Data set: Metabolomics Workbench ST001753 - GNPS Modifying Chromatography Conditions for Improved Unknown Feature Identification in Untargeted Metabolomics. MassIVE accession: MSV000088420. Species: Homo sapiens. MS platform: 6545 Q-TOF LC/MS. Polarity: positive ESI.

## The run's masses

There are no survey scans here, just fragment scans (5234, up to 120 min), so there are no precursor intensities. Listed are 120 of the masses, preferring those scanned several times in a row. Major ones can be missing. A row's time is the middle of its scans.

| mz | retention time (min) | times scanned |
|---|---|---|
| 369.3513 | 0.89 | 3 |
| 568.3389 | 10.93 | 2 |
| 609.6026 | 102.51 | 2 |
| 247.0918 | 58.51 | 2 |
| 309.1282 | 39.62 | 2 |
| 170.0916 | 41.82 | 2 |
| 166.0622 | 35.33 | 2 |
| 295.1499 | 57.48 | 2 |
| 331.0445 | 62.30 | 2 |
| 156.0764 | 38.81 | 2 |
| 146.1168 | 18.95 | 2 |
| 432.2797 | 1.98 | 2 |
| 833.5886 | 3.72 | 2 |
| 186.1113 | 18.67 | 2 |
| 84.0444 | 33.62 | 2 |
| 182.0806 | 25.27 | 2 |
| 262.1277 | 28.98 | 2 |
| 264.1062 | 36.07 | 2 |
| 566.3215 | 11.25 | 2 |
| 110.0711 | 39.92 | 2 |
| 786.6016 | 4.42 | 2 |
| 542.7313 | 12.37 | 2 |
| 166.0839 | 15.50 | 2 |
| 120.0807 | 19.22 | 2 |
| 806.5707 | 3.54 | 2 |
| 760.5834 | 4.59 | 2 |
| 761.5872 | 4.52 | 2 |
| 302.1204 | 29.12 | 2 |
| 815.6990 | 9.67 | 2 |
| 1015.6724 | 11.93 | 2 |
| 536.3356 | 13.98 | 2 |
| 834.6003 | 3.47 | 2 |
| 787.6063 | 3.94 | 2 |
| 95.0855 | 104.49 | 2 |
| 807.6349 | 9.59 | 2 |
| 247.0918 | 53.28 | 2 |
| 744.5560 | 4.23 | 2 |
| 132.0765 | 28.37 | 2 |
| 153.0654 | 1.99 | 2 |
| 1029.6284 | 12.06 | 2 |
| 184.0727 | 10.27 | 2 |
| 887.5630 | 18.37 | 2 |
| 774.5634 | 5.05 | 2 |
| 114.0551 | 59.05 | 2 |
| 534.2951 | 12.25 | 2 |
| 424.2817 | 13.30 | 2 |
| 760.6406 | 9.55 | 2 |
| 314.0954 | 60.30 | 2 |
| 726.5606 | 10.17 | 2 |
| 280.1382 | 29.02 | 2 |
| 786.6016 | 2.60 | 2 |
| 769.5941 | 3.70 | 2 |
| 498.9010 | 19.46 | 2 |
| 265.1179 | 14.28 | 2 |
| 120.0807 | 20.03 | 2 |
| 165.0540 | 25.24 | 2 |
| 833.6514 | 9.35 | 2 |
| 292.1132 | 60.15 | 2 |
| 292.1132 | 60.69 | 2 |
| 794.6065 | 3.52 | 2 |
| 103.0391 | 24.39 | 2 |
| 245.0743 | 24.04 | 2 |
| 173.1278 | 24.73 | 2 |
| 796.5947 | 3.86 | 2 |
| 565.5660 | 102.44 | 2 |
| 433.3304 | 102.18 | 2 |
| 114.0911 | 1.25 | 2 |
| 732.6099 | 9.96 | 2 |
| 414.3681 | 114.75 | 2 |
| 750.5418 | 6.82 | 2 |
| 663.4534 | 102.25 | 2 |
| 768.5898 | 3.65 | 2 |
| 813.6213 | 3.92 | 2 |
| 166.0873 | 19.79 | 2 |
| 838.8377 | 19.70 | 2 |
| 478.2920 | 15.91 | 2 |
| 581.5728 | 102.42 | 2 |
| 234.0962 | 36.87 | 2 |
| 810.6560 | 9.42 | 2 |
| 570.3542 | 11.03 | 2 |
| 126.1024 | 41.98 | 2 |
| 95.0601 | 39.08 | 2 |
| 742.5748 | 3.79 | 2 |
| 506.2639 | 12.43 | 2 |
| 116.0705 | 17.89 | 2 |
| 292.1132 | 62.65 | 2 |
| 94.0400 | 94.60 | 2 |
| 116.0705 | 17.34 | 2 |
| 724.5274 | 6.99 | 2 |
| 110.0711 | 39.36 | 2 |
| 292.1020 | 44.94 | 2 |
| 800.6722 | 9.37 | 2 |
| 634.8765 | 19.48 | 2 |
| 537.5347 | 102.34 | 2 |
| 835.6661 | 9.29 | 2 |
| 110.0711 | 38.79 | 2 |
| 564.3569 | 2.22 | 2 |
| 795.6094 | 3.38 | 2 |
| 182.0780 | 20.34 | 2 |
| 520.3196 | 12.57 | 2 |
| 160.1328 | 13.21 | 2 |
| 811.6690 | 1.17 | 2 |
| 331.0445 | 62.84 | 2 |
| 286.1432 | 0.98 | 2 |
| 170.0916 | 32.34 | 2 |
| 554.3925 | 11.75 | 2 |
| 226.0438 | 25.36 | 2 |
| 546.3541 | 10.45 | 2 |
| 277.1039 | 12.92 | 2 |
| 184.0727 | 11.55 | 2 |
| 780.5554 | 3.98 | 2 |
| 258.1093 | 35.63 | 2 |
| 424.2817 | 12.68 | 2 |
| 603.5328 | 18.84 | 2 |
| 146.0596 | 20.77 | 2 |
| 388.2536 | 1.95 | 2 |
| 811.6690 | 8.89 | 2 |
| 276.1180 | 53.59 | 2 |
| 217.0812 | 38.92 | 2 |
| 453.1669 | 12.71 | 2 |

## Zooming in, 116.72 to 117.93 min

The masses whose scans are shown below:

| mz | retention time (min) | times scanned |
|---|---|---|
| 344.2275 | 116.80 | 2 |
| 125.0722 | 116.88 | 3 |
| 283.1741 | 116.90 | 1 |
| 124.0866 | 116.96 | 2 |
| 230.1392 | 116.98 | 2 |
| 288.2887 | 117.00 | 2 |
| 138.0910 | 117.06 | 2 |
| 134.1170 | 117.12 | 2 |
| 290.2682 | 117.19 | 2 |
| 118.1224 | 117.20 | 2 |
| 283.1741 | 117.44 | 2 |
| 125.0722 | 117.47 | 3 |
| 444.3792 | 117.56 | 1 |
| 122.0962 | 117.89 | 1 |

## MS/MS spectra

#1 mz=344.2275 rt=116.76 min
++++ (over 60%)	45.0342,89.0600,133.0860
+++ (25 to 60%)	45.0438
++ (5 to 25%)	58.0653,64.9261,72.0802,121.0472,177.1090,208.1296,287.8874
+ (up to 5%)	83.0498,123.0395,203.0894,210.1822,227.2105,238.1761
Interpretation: C14H30O8, seen as [M+NH4]+; assigned to heptaethylene glycol, OCCOCCOCCOCCOCCOCCOCCO. Likely class: Organooxygen compounds.
Candidates for C14H30O8 [M+NH4]+, with the chance of each:
heptaethylene glycol, OCCOCCOCCOCCOCCOCCOCCO 95%
other 5%

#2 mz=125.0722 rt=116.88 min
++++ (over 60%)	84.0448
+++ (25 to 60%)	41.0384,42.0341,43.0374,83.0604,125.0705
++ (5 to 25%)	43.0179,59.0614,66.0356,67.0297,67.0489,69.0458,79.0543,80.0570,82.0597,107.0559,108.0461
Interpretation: Ion formula C6H9N2O+; adduct and structure open.

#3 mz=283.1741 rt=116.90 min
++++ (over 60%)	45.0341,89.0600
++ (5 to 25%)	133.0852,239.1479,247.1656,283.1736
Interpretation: Hexaethylene glycol, OCCOCCOCCOCCOCCOCCO or a close isomer (C12H26O7, [M+H]+). Likely class: Organooxygen compounds.
Candidates for C12H26O7 [M+H]+, with the chance of each:
Hexaethylene glycol, OCCOCCOCCOCCOCCOCCO 47%
other 53%

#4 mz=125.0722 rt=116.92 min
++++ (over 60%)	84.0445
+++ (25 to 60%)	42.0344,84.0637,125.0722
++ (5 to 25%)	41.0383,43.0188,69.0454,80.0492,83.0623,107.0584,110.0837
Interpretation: Ion formula C6H9N2O+; adduct and structure open.

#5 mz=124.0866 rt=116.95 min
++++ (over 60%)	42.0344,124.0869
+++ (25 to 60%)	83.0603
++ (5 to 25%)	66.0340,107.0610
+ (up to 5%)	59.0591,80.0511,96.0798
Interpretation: Ion formula C6H10N3+; adduct and structure open. Possibly formed in the source.

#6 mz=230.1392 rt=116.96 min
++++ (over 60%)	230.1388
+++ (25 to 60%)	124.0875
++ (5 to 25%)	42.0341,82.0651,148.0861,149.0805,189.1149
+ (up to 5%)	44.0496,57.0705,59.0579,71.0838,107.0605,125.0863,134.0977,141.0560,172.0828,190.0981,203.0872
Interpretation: Ion formula C12H16N5+; adduct and structure open. Likely class: Diazines.

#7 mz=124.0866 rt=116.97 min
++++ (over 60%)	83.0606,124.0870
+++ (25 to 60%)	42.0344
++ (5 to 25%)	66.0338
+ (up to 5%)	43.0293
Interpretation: Ion formula C6H10N3+; adduct and structure open. Possibly formed in the source.

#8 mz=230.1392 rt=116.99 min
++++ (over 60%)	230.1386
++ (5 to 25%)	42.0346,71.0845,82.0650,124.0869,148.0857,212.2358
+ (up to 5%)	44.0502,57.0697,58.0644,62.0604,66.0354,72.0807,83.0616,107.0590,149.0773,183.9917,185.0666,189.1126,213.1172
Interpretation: Ion formula C12H16N5+; adduct and structure open. Likely class: Diazines.

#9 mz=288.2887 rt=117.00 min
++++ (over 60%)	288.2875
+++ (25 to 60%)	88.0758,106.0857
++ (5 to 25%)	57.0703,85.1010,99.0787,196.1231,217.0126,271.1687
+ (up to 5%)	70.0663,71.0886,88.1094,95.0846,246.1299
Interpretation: Ion formula C17H38NO2+; adduct and structure open.

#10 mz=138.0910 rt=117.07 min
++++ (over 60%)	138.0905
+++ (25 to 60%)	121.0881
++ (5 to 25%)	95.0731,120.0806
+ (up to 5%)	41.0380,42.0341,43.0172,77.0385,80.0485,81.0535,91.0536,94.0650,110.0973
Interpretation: Ion C8H12NO+, likely [M+H]+ of C8H11NO; structure open.
Candidates, with the chance of each:
2,4,6-Trimethylpyridine 1-oxide, Cc1cc(C)[n+]([O-])c(C)c1 as [M+H]+ 25%
1-hydroxy-2,4,5-trimethylpyridin-1-ium, Cc1cc(C)[n+](O)cc1C as [M]+ 13%
1-hydroxy-2,3,6-trimethylpyridin-1-ium, Cc1ccc(C)[n+](O)c1C as [M]+ 9%
1-hydroxy-2,3,4-trimethylpyridin-1-ium, Cc1cc[n+](O)c(C)c1C as [M]+ 7%
2,3,5-trimethyl-1-oxidopyridin-1-ium, Cc1cc(C)c(C)[n+]([O-])c1 as [M+H]+ 4%
other 42%

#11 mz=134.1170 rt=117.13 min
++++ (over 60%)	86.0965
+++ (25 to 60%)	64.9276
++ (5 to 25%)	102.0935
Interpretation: Ion C6H16NO2+, likely [M+H]+ of C6H15NO2; structure open.

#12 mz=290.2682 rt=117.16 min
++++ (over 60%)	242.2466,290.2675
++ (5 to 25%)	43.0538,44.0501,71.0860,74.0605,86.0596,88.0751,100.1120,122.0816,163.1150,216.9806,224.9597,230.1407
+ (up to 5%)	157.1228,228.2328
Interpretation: Ion formula C16H36NO3+; adduct and structure open.
Candidates for C16H35NO3 [M+H]+, with the chance of each:
N,N-bis(2-hydroxyethyl)dodecan-1-amine oxide, CCCCCCCCCCCC[N+]([O-])(CCO)CCO 55%
other 45%

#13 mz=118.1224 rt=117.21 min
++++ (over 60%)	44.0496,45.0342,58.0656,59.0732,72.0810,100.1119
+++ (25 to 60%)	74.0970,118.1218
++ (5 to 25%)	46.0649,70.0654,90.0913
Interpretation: Level 2: N,N-Diethylethanolamine | C6H15NO | [M+H]+ | CCN(CC)CCO. Compound class: Organic nitrogen compounds / Organonitrogen compounds.

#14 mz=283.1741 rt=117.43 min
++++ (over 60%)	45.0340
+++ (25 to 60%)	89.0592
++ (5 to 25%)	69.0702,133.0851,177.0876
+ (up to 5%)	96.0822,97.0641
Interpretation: Hexaethylene glycol, OCCOCCOCCOCCOCCOCCO or a close isomer (C12H26O7, [M+H]+). Likely class: Organooxygen compounds.
Candidates for C12H26O7 [M+H]+, with the chance of each:
Hexaethylene glycol, OCCOCCOCCOCCOCCOCCO 48%
other 52%

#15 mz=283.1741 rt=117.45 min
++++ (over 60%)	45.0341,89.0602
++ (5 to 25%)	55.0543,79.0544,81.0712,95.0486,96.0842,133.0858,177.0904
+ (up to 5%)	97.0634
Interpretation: Hexaethylene glycol, OCCOCCOCCOCCOCCOCCO or a close isomer (C12H26O7, [M+H]+). Likely class: Organooxygen compounds.
Candidates for C12H26O7 [M+H]+, with the chance of each:
Hexaethylene glycol, OCCOCCOCCOCCOCCOCCO 47%
other 53%

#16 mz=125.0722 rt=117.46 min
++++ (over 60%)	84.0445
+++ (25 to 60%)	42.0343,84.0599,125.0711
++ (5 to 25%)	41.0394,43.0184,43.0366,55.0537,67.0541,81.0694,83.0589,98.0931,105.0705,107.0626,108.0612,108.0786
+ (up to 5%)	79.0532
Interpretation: Ion formula C6H9N2O+; adduct and structure open.

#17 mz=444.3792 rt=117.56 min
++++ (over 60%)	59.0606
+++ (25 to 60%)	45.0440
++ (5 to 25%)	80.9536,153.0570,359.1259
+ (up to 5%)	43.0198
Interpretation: By mass alone: 59.0606 C2H7N2+. Candidate ion formulas, none certain: C24H50N3O4+, score 0.40.

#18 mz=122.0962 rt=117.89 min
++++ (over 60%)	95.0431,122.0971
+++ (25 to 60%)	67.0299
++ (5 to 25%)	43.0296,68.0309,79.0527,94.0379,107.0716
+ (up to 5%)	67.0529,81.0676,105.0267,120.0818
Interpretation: Best ion formula, uncertain: C8H12N+. The call may need more than this one scan.

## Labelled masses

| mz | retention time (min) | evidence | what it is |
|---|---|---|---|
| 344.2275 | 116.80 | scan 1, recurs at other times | heptaethylene glycol, C14H30O8 [M+NH4]+, usually a lab contaminant (perhaps background, or a peak's tail) |
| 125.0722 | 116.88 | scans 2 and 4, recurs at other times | C6H9N2O+ (perhaps background, or a peak's tail) |
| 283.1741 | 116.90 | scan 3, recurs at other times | Hexaethylene glycol or an isomer, C12H26O7 [M+H]+, usually a lab contaminant (perhaps background, or a peak's tail) |
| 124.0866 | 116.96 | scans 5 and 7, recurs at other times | C6H10N3+ (perhaps background, or a peak's tail) |
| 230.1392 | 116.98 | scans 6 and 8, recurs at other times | C12H16N5+ (perhaps background, or a peak's tail) |
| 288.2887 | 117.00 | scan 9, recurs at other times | C17H38NO2+ (perhaps background, or a peak's tail) |
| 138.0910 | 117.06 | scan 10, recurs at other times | probably C8H11NO [M+H]+ (perhaps background, or a peak's tail) |
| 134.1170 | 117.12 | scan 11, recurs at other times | probably C6H15NO2 [M+H]+ (perhaps background, or a peak's tail) |
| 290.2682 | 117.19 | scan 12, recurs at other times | C16H36NO3+ (perhaps background, or a peak's tail) |
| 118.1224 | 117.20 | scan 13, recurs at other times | putatively N,N-Diethylethanolamine, C6H15NO [M+H]+, usually a lab contaminant (perhaps background, or a peak's tail) |
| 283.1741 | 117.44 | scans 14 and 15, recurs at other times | Hexaethylene glycol or an isomer, C12H26O7 [M+H]+, usually a lab contaminant (perhaps background, or a peak's tail) |
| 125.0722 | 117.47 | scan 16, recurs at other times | C6H9N2O+ (perhaps background, or a peak's tail) |
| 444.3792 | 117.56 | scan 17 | unknown |
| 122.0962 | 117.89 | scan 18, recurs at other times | tentatively C8H12N+ (perhaps background, or a peak's tail) |